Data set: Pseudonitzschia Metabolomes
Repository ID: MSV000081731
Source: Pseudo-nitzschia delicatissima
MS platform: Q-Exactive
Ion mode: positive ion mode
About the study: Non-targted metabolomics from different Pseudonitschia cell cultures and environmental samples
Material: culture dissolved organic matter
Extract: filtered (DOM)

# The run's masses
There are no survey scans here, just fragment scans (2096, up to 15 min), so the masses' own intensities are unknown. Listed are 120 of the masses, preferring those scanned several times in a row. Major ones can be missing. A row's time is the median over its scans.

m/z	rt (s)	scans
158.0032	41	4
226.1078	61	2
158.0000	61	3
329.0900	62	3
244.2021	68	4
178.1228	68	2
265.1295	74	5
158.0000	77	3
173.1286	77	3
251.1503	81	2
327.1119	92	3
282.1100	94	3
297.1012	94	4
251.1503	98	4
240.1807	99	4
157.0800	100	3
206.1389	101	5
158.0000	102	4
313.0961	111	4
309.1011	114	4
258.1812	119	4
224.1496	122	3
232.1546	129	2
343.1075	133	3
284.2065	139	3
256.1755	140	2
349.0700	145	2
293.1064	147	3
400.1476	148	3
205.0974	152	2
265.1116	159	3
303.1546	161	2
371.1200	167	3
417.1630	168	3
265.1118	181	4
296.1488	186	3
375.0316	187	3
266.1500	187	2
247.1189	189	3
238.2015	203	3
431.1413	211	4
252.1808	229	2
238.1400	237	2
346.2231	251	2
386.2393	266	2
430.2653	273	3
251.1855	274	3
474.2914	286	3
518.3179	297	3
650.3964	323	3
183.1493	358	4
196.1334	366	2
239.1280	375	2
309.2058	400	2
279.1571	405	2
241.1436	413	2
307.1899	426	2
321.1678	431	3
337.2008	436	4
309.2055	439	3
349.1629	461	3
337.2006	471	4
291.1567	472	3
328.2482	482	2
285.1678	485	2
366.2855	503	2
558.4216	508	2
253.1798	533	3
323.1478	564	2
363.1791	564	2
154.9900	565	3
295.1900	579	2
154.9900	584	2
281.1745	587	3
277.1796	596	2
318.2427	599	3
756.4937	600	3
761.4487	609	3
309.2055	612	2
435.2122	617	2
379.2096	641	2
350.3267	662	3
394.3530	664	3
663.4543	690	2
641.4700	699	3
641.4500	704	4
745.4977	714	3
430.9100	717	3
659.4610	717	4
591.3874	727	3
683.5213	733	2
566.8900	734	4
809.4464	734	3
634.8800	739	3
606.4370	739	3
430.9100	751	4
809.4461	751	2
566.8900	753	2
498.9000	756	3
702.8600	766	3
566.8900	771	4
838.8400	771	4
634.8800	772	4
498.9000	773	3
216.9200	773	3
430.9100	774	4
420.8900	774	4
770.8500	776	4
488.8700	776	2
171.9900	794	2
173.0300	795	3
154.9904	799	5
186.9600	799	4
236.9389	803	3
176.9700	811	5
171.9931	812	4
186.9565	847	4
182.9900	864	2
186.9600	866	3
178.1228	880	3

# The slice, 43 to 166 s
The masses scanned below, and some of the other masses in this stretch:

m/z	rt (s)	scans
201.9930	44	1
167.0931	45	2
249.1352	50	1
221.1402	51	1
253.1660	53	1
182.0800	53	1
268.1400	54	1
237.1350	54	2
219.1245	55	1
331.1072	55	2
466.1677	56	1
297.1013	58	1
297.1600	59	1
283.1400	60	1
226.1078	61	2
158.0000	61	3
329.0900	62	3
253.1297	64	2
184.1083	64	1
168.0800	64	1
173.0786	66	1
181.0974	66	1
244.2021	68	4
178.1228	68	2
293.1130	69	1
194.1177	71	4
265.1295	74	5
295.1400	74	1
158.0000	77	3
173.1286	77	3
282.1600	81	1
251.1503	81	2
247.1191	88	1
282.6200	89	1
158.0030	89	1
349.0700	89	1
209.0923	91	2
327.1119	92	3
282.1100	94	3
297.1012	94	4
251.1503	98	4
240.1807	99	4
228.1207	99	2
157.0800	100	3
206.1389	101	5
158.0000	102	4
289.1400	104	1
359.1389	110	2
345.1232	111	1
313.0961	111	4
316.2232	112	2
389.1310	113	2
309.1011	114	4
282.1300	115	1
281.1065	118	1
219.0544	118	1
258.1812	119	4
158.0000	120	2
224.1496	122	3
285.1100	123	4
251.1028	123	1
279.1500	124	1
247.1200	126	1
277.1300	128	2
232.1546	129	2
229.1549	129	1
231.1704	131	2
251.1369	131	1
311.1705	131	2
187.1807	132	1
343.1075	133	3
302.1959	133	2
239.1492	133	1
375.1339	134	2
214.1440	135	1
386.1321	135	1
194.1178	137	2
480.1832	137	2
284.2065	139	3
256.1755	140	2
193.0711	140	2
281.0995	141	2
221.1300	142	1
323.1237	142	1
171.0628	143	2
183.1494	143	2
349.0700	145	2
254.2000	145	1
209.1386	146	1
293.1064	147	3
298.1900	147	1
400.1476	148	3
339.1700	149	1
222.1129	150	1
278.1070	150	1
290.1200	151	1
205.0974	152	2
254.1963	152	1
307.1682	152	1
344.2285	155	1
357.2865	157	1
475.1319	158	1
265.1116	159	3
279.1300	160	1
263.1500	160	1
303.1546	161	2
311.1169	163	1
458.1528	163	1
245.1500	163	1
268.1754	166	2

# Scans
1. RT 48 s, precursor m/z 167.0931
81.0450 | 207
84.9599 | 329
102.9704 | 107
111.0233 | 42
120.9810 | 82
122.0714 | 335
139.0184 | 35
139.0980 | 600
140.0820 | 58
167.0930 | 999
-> C7H11N4O+; most likely C7H10N4O as [M+H]+. No structure assigned. This scan alone may not settle the call.
Annotated peaks:
  81.0450 = C4H5N2+ (loss of C3H6N2O)
  122.0714 = C6H8N3+ (loss of CH3NO)
  139.0980 = C6H11N4+ (loss of CO)
  140.0820 = C6H10N3O+ (loss of HCN)
  167.0930 = C7H11N4O+ (precursor)

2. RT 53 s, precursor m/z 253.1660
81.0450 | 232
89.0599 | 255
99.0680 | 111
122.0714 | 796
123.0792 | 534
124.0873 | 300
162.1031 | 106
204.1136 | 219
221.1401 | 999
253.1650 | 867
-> The ion is C12H21N4O2+.
Annotated peaks:
  81.0450 = C4H5N2+
  122.0714 = C6H8N3+
  123.0792 = C6H9N3+•
  124.0873 = C6H10N3+
  162.1031 = C9H12N3+ (loss of C3H9NO2)
  204.1136 = C11H14N3O+
  253.1650 = C12H21N4O2+ (precursor)

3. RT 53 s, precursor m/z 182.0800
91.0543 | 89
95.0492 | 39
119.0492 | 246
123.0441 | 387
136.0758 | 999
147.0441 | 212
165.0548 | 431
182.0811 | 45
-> Precursor loses H2O + NH3 to 147.0441. Low-mass fragments fit 136.0758 C8H10NO+, 123.0441 C7H7O2+, 91.0543 C7H7+. Possible markers: 136.0758 (tyrosine immonium).

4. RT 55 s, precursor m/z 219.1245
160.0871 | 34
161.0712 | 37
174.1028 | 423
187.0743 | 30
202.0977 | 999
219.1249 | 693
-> The ion is C11H15N4O+.
Annotated peaks:
  174.1028 = C10H12N3+ (loss of CH3NO)
  202.0977 = C11H12N3O+ (loss of NH3)
  219.1249 = C11H15N4O+ (precursor)

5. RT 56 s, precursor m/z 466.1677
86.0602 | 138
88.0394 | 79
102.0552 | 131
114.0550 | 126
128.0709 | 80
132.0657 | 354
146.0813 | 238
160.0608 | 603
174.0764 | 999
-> The ion is C17H28N3O12+.
Annotated peaks:
  86.0602 = C4H8NO+
  88.0394 = C3H6NO2+
  102.0552 = C4H8NO2+
  114.0550 = C5H8NO2+
  128.0709 = C6H10NO2+
  132.0657 = C5H10NO3+
  146.0813 = C6H12NO3+
  160.0608 = C6H10NO4+
  174.0764 = C7H12NO4+

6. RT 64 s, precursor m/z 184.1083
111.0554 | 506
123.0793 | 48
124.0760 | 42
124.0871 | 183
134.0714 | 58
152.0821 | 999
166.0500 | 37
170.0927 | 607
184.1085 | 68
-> C8H14N3O2+; most likely C8H13N3O2 as [M+H]+. No structure assigned.
Annotated peaks:
  111.0554 = C5H7N2O+ (loss of C3H7NO)
  124.0760 = C7H10NO+ (loss of CH4N2O)
  124.0871 = C6H10N3+ (loss of C2H4O2)
  134.0714 = C7H8N3+
  152.0821 = C7H10N3O+ (loss of CH4O)
  170.0927 = C7H12N3O2+ (loss of CH2)
  184.1085 = C8H14N3O2+ (precursor)

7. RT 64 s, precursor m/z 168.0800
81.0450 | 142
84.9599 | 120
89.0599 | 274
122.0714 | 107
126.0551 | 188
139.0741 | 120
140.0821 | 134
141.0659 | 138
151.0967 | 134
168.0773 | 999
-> Low-mass fragments fit 89.0599 C4H9O2+. Possible markers: 89.0599 (polyethylene glycol unit).

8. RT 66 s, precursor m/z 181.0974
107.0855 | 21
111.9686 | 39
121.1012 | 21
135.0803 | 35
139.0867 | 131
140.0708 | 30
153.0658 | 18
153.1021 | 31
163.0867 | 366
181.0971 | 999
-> The ion is C9H13N2O2+.
Annotated peaks:
  107.0855 = C8H11+ (loss of CH2N2O2)
  139.0867 = C7H11N2O+ (loss of C2H2O)
  140.0708 = C7H10NO2+ (loss of C2H3N)
  153.0658 = C7H9N2O2+ (loss of C2H4)
  153.1021 = C8H13N2O+ (loss of CO)
  163.0867 = C9H11N2O+ (loss of H2O)
  181.0971 = C9H13N2O2+ (precursor)

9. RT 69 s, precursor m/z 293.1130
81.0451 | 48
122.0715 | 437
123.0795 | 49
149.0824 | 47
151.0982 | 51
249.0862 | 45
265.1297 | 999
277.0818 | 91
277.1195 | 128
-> Low-mass fragments fit 151.0982 C7H11N4+, 122.0715 C6H8N3+.

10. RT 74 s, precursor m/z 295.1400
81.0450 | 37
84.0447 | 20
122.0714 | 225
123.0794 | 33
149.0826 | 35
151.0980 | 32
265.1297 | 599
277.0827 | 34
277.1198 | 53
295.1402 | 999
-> Tentative composition C13H19N4O4+.
Annotated peaks:
  81.0450 = C4H5N2+
  122.0714 = C6H8N3+
  149.0826 = C7H9N4+
  151.0980 = C7H11N4+
  265.1297 = C12H17N4O3+ (loss of CH2O)
  295.1402 = C13H19N4O4+ (precursor)

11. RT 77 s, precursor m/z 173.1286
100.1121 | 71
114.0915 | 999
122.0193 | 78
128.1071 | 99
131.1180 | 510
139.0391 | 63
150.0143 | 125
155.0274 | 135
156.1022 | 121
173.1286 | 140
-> [M+H]+ of C8H16N2O2, probably N-(4-acetamidobutyl)acetamide, CC(=O)NCCCCNC(C)=O. Likely class: Carboxylic acids and derivatives.
Structure candidates for C8H16N2O2 [M+H]+, most likely first:
  0.72 N-(4-acetamidobutyl)acetamide, CC(=O)NCCCCNC(C)=O
  0.28 none of these
Annotated peaks:
  100.1121 = C6H14N+ (loss of C2H3NO2)
  114.0915 = C6H12NO+ (loss of C2H5NO)
  128.1071 = C7H14NO+ (loss of CH3NO)
  131.1180 = C6H15N2O+ (loss of C2H2O)
  156.1022 = C8H14NO2+ (loss of NH3)
  173.1286 = C8H17N2O2+ (precursor)

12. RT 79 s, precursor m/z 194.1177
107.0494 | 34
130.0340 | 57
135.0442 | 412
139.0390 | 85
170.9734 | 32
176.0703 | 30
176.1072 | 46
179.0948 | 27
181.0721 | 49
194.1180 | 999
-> C11H16NO2+; most likely C11H15NO2 as [M+H]+. No structure assigned.
Structure candidates for C11H15NO2 [M+H]+, most likely first:
  0.13 2-phenyl-2-(propylamino)acetic acid, CCCNC(C(=O)O)c1ccccc1
  0.07 2-phenyl-2-(trimethylazaniumyl)acetate, C[N+](C)(C)C(C(=O)[O-])c1ccccc1
  0.80 none of these
Annotated peaks:
  107.0494 = C7H7O+ (loss of C4H9NO)
  135.0442 = C8H7O2+ (loss of C3H9N)
  176.1072 = C11H14NO+ (loss of H2O)
  194.1180 = C11H16NO2+ (precursor)

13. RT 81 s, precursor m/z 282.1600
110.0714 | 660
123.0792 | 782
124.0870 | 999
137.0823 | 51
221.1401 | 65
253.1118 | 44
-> C17H20N3O+ fits the precursor's mass; [M+H]+ of C17H19N3O. Structure not assigned.
Annotated peaks:
  110.0714 = C5H8N3+
  123.0792 = C6H9N3+•
  124.0870 = C6H10N3+

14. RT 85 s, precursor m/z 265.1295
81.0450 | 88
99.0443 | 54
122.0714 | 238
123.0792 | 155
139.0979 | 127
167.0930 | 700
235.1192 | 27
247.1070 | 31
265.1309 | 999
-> C12H17N4O3+; most likely C12H16N4O3 as [M+H]+. No structure assigned.
Annotated peaks:
  81.0450 = C4H5N2+
  99.0443 = C5H7O2+
  122.0714 = C6H8N3+
  123.0792 = C6H9N3+•
  139.0979 = C6H11N4+
  167.0930 = C7H11N4O+ (loss of C5H6O2)
  265.1309 = C12H17N4O3+ (precursor)

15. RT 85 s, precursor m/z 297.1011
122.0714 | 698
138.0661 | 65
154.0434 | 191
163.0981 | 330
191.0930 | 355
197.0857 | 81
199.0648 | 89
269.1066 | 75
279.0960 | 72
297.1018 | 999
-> C12H17N4O3S+; most likely C12H16N4O3S as [M+H]+. No structure assigned.
Annotated peaks:
  122.0714 = C6H8N3+
  138.0661 = C6H8N3O+
  154.0434 = C6H8N3S+
  163.0981 = C8H11N4+
  191.0930 = C9H11N4O+
  197.0857 = C8H13N4S+
  199.0648 = C7H11N4OS+ (loss of C5H6O2)
  269.1066 = C11H17N4O2S+ (loss of CO)
  297.1018 = C12H17N4O3S+ (precursor)

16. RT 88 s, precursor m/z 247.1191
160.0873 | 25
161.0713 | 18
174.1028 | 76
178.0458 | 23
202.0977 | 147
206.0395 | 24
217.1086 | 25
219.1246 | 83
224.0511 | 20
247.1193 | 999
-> C12H15N4O2+; most likely C12H14N4O2 as [M+H]+. No structure assigned.
Annotated peaks:
  160.0873 = C9H10N3+ (loss of C3H5NO2)
  161.0713 = C9H9N2O+ (loss of C3H6N2O)
  174.1028 = C10H12N3+ (loss of C2H3NO2)
  202.0977 = C11H12N3O+ (loss of CH3NO)
  217.1086 = C11H13N4O+ (loss of CH2O)
  219.1246 = C11H15N4O+ (loss of CO)
  247.1193 = C12H15N4O2+ (precursor)

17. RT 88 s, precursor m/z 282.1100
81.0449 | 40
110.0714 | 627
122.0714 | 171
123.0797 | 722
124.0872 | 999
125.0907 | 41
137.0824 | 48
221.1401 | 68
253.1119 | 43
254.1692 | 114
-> Tentative formulas, best first: C13H20N3S2+, score 0.17. Low-mass fragments fit 124.0872 C6H10N3+, 122.0714 C6H8N3+, 110.0714 C5H8N3+. Possible markers: 110.0714 (histidine immonium).

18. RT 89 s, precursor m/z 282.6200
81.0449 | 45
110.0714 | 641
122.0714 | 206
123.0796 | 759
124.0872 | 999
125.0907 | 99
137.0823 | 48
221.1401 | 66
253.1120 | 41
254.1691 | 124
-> No annotation.

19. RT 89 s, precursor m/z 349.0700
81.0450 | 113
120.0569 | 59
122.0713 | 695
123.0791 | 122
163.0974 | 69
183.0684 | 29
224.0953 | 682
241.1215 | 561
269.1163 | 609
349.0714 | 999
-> Low-mass fragments fit 122.0713 C6H8N3+, 81.0450 C4H5N2+.

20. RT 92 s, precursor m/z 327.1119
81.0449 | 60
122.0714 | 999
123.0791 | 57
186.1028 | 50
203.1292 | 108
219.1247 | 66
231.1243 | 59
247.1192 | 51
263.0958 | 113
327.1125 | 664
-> Precursor loses CH2O2 + H2O to 263.0958. Low-mass fragments fit 122.0714 C6H8N3+, 81.0449 C4H5N2+.

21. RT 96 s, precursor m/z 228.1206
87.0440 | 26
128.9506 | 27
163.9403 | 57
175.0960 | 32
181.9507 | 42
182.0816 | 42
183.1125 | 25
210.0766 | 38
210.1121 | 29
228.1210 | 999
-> Tentative composition C9H19NNaO4+.

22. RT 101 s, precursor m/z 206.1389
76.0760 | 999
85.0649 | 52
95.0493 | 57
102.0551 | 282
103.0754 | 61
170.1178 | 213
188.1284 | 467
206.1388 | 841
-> [M+H]+, C9H19NO4, O=C(NCCCO)C(O)C(C)(C)CO, Dexpanthenol [level 2]. Class: Lipids and lipid-like molecules / Fatty Acyls.
Annotated peaks:
  76.0760 = C3H10NO+
  85.0649 = C5H9O+
  95.0493 = C6H7O+
  102.0551 = C4H8NO2+
  103.0754 = C5H11O2+
  170.1178 = C9H16NO2+ (loss of 2 H2O)
  188.1284 = C9H18NO3+ (loss of H2O)
  206.1388 = C9H20NO4+ (precursor)

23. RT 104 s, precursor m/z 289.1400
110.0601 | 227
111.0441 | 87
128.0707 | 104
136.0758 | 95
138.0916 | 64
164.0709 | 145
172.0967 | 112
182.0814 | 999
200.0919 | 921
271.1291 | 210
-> C12H21N2O6+; most likely C12H20N2O6 as [M+H]+. No structure assigned. Likely class: Carboxylic acids and derivatives.
Structure candidates for C12H20N2O6 [M+H]+, most likely first:
  0.35 CC(NC(=O)CCCCC(=O)NC(C)C(=O)O)C(=O)O
  0.65 none of these
Annotated peaks:
  110.0601 = C6H8NO+
  111.0441 = C6H7O2+
  128.0707 = C6H10NO2+
  136.0758 = C8H10NO+
  138.0916 = C8H12NO+
  164.0709 = C9H10NO2+
  172.0967 = C8H14NO3+
  182.0814 = C9H12NO3+
  200.0919 = C9H14NO4+ (loss of C3H7NO2)
  271.1291 = C12H19N2O5+ (loss of H2O)

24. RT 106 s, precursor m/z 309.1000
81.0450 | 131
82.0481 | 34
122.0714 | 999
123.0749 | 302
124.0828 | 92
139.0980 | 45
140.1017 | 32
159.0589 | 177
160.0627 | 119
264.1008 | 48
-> C13H17N4O3S+; most likely C13H16N4O3S as [M+H]+. No structure assigned.
Structure candidates for C13H16N4O3S [M+H]+, most likely first:
  0.53 cycotiamine, CC(=C1CCOC(=O)S1)N(C=O)Cc1cnc(C)nc1N
  0.47 none of these
Annotated peaks:
  81.0450 = C4H5N2+
  122.0714 = C6H8N3+
  139.0980 = C6H11N4+
  159.0589 = C6H11N2OS+
  160.0627 = C9H8N2O+•

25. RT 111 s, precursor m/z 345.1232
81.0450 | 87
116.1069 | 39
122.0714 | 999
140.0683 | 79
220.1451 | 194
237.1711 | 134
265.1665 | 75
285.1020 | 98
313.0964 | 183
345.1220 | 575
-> Tentative formulas, best first: C13H21N4O5S+, score 0.26. Precursor loses CH4O to 313.0964. Low-mass fragments fit 122.0714 C6H8N3+, 81.0450 C4H5N2+.

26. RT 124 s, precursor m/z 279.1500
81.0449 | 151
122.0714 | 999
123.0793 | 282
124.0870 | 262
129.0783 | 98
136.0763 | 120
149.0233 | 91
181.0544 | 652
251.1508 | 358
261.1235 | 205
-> Low-mass fragments fit 81.0449 C4H5N2+.

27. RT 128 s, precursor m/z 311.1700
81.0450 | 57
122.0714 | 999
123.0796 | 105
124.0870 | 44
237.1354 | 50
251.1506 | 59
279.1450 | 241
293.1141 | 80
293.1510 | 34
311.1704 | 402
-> Tentative composition C13H27O8+. The call may need more than this one scan.

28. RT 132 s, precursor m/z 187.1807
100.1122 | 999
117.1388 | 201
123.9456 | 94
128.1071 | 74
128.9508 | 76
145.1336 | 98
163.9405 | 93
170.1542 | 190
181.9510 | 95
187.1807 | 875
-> C10H23N2O+; most likely C10H22N2O as [M+H]+. No structure assigned.
Structure candidates for C10H22N2O [M+H]+, most likely first:
  0.17 N-(6-aminohexyl)butanamide, CCCC(=O)NCCCCCCN (in silico)
  0.83 none of these
Annotated peaks:
  100.1122 = C6H14N+ (loss of C4H9NO)
  117.1388 = C6H17N2+ (loss of C4H6O)
  128.1071 = C7H14NO+ (loss of C3H9N)
  145.1336 = C7H17N2O+ (loss of C3H6)
  170.1542 = C10H20NO+ (loss of NH3)
  187.1807 = C10H23N2O+ (precursor)

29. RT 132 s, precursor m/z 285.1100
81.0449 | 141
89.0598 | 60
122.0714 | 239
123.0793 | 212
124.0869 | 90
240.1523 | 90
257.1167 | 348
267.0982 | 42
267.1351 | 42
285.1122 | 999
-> Low-mass fragments fit 124.0869 C6H10N3+, 122.0714 C6H8N3+, 89.0598 C4H9O2+, 81.0449 C4H5N2+. Possible markers: 89.0598 (polyethylene glycol unit).

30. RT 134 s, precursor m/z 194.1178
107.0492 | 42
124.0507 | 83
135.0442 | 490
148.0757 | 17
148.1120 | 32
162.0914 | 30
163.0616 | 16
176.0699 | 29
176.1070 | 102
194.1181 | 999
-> C11H16NO2+; most likely C11H15NO2 as [M+H]+. No structure assigned.
Structure candidates for C11H15NO2 [M+H]+, most likely first:
  0.14 2-phenyl-2-(propylamino)acetic acid, CCCNC(C(=O)O)c1ccccc1
  0.07 2-phenyl-2-(trimethylazaniumyl)acetate, C[N+](C)(C)C(C(=O)[O-])c1ccccc1
  0.79 none of these
Annotated peaks:
  107.0492 = C7H7O+ (loss of C4H9NO)
  135.0442 = C8H7O2+ (loss of C3H9N)
  148.1120 = C10H14N+ (loss of CH2O2)
  162.0914 = C10H12NO+ (loss of CH4O)
  176.1070 = C11H14NO+ (loss of H2O)
  194.1181 = C11H16NO2+ (precursor)

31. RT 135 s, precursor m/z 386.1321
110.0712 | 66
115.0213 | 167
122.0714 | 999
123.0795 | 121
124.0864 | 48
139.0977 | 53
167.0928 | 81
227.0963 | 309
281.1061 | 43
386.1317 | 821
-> Low-mass fragments fit 167.0928 C7H11N4O+, 139.0977 C6H11N4+, 122.0714 C6H8N3+, 110.0712 C5H8N3+.

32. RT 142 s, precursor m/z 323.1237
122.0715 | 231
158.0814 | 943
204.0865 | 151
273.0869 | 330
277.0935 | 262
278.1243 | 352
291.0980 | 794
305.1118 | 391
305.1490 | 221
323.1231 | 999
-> Tentative composition C15H19N2O6+.
Annotated peaks:
  158.0814 = C7H12NO3+
  204.0865 = C8H14NO5+
  273.0869 = C14H13N2O4+
  291.0980 = C14H15N2O5+ (loss of CH4O)
  323.1231 = C15H19N2O6+ (precursor)

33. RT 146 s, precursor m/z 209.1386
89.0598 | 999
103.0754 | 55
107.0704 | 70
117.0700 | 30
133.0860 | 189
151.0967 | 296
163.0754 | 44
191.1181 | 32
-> C9H21O5+; most likely C9H20O5 as [M+H]+. No structure assigned. Likely class: Organooxygen compounds.
Annotated peaks:
  89.0598 = C4H9O2+
  103.0754 = C5H11O2+
  107.0704 = C4H11O3+
  133.0860 = C6H13O3+ (loss of C3H8O2)
  151.0967 = C6H15O4+ (loss of C3H6O)

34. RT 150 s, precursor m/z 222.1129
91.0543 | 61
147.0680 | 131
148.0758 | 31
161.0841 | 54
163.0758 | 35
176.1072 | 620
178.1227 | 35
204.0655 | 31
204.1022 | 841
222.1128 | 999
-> C12H16NO3+; most likely C12H15NO3 as [M+H]+. No structure assigned.
Annotated peaks:
  91.0543 = C7H7+
  147.0680 = C9H9NO+•
  163.0758 = C10H11O2+ (loss of C2H5NO)
  176.1072 = C11H14NO+ (loss of CH2O2)
  178.1227 = C11H16NO+ (loss of CO2)
  204.1022 = C12H14NO2+ (loss of H2O)
  222.1128 = C12H16NO3+ (precursor)

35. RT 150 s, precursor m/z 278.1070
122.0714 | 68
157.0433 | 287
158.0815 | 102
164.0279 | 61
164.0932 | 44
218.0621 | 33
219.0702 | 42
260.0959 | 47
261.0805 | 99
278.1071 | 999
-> Tentative composition C12H16N5OS+.
Annotated peaks:
  122.0714 = C6H8N3+
  157.0433 = C6H9N2OS+
  164.0279 = C7H6N3S+
  164.0932 = C7H10N5+
  218.0621 = C10H10N4S+•
  219.0702 = C10H11N4S+ (loss of C2H5NO)
  260.0959 = C12H14N5S+ (loss of H2O)
  261.0805 = C12H13N4OS+ (loss of NH3)
  278.1071 = C12H16N5OS+ (precursor)

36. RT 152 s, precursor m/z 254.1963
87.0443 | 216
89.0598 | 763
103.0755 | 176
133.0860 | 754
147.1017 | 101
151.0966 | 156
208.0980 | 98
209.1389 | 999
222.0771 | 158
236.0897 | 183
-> C11H28NO5+; most likely C11H24O5 as [M+NH4]+. No structure assigned.
Annotated peaks:
  87.0443 = C4H7O2+
  89.0598 = C4H9O2+
  103.0755 = C5H11O2+
  133.0860 = C6H13O3+
  151.0966 = C6H15O4+
  209.1389 = C9H21O5+ (loss of C2H7N)

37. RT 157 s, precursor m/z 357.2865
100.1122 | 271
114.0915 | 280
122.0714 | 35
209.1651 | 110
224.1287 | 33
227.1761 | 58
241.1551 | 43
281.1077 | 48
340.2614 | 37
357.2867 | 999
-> C18H37N4O3+; most likely C18H36N4O3 as [M+H]+. No structure assigned.
Annotated peaks:
  100.1122 = C6H14N+
  114.0915 = C6H12NO+
  122.0714 = C6H8N3+
  209.1651 = C12H21N2O+
  227.1761 = C12H23N2O2+
  241.1551 = C12H21N2O3+
  357.2867 = C18H37N4O3+ (precursor)

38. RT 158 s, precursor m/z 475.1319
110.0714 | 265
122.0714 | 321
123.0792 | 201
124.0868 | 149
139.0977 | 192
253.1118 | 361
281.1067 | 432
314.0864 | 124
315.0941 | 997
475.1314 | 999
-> Low-mass fragments fit 139.0977 C6H11N4+, 124.0868 C6H10N3+, 122.0714 C6H8N3+, 110.0714 C5H8N3+. Possible markers: 110.0714 (histidine immonium).

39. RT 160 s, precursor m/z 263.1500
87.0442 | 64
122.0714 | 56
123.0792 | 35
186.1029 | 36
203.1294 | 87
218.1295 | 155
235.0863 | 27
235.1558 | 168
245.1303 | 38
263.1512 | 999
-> Tentative formulas, best first: C13H19N4O2+, score 0.13. Precursor loses CO to 235.1558, CH3NO to 218.1295, C2H4O2 to 203.1294. Low-mass fragments fit 122.0714 C6H8N3+, 87.0442 C4H7O2+.

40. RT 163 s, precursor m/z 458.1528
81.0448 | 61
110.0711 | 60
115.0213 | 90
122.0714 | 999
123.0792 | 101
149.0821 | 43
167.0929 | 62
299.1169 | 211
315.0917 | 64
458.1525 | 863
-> Low-mass fragments fit 167.0929 C7H11N4O+, 122.0714 C6H8N3+, 110.0711 C5H8N3+, 81.0448 C4H5N2+.

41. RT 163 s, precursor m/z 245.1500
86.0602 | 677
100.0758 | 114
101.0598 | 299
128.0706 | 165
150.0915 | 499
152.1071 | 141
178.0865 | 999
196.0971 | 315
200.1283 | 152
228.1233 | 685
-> The ion is C11H21N2O4+.
Annotated peaks:
  86.0602 = C4H8NO+
  100.0758 = C5H10NO+
  101.0598 = C5H9O2+
  128.0706 = C6H10NO2+
  150.0915 = C9H12NO+
  152.1071 = C9H14NO+ (loss of C2H7NO3)
  178.0865 = C10H12NO2+
  196.0971 = C10H14NO3+
  200.1283 = C10H18NO3+ (loss of CH3NO)
  228.1233 = C11H18NO4+ (loss of NH3)

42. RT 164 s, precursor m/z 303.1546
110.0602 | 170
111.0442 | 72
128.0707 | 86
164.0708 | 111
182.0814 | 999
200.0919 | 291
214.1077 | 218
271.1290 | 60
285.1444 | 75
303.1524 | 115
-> Best formula C13H22N2O6 as [M+H]+; not identified further.
Annotated peaks:
  110.0602 = C6H8NO+
  111.0442 = C6H7O2+
  128.0707 = C6H10NO2+
  164.0708 = C9H10NO2+
  182.0814 = C9H12NO3+
  200.0919 = C9H14NO4+
  214.1077 = C10H16NO4+ (loss of C3H7NO2)
  271.1290 = C12H19N2O5+ (loss of CH4O)
  285.1444 = C13H21N2O5+ (loss of H2O)
  303.1524 = C13H23N2O6+ (precursor)

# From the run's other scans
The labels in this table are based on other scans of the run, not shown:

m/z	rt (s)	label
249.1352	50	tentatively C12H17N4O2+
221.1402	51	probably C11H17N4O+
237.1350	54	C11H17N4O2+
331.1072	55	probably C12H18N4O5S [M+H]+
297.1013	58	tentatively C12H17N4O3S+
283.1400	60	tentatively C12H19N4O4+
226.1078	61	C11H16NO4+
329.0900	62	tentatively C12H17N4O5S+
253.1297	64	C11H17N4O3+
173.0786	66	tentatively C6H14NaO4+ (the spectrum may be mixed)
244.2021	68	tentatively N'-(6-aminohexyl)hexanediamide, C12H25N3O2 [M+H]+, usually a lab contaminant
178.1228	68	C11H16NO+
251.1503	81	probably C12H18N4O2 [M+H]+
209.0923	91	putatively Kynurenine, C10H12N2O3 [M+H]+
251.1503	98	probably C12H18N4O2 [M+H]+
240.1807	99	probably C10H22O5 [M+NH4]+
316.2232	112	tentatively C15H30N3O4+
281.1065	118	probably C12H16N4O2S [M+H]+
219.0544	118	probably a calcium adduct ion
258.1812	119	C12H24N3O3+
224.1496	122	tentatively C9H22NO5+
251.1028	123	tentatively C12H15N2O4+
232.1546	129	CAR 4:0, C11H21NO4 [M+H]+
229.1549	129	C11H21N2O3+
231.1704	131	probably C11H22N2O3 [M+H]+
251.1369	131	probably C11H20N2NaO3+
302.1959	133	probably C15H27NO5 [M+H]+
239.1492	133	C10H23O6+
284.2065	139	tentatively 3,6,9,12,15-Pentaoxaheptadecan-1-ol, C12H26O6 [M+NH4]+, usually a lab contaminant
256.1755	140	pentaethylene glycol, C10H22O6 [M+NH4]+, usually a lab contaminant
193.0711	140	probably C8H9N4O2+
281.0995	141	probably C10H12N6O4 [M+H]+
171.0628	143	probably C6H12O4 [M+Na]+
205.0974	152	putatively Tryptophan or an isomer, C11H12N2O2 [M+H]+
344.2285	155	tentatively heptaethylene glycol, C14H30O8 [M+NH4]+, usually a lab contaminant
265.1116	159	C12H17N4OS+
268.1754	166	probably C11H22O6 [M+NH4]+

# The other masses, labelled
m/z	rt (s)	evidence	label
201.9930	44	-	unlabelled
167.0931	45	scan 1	probably C7H10N4O [M+H]+
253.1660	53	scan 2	C12H21N4O2+
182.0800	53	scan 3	unlabelled
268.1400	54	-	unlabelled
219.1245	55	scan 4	C11H15N4O+
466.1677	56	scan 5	C17H28N3O12+
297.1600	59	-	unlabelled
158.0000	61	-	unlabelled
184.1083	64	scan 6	probably C8H13N3O2 [M+H]+
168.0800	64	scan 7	unlabelled
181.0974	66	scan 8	C9H13N2O2+
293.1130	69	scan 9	unlabelled
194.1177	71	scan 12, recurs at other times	probably C11H15NO2 [M+H]+ (perhaps background, or a peak's tail)
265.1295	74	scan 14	probably C12H16N4O3 [M+H]+
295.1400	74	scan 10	tentatively C13H19N4O4+
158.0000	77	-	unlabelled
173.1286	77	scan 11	likely N-(4-acetamidobutyl)acetamide, C8H16N2O2 [M+H]+
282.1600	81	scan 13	probably C17H19N3O [M+H]+
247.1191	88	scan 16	probably C12H14N4O2 [M+H]+
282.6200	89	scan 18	unlabelled
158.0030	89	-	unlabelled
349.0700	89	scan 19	unlabelled
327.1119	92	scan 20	unlabelled
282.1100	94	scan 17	unlabelled
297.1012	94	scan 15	probably C12H16N4O3S [M+H]+
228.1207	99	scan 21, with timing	probably [M+Na]+ of the molecule that gives 206.1389 (putatively Dexpanthenol)
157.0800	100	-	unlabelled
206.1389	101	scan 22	putatively Dexpanthenol, C9H19NO4 [M+H]+
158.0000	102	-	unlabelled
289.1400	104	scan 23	probably C12H20N2O6 [M+H]+
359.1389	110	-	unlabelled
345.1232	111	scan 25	unlabelled
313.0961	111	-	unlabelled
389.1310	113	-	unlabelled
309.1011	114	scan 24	probably C13H16N4O3S [M+H]+
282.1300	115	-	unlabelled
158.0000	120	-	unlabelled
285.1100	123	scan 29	unlabelled
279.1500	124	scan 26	unlabelled
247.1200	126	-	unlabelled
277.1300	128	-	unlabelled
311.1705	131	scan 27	tentatively C13H27O8+
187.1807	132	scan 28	probably C10H22N2O [M+H]+
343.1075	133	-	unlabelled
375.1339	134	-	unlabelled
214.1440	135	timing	probably [M+H-NH3]+ of the molecule that gives 231.1704 (C11H22N2O3)
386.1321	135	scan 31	unlabelled
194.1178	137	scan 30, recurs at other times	probably C11H15NO2 [M+H]+ (perhaps background, or a peak's tail)
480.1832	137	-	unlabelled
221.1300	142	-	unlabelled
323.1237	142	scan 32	tentatively C15H19N2O6+
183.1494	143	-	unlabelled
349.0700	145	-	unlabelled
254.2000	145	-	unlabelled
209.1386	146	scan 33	probably C9H20O5 [M+H]+, in a PEG-type series, so probably a contaminant
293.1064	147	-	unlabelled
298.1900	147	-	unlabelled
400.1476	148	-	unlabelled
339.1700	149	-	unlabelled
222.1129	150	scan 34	probably C12H15NO3 [M+H]+
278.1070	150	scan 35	tentatively C12H16N5OS+
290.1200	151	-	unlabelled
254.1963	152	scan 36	probably C11H24O5 [M+NH4]+
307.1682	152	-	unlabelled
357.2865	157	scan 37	probably C18H36N4O3 [M+H]+
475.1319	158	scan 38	unlabelled
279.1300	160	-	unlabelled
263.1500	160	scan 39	unlabelled
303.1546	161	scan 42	probably C13H22N2O6 [M+H]+
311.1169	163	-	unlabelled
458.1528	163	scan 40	unlabelled
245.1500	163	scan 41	C11H21N2O4+

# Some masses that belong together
- At 101 s, 2 masses probably come from one molecule, putatively Dexpanthenol (C9H19NO4): 206.1389 [M+H]+ and 228.1207 [M+Na]+.
- At 131 s, 2 masses probably come from one molecule, C11H22N2O3: 231.1704 [M+H]+ and 214.1440 [M+H-NH3]+.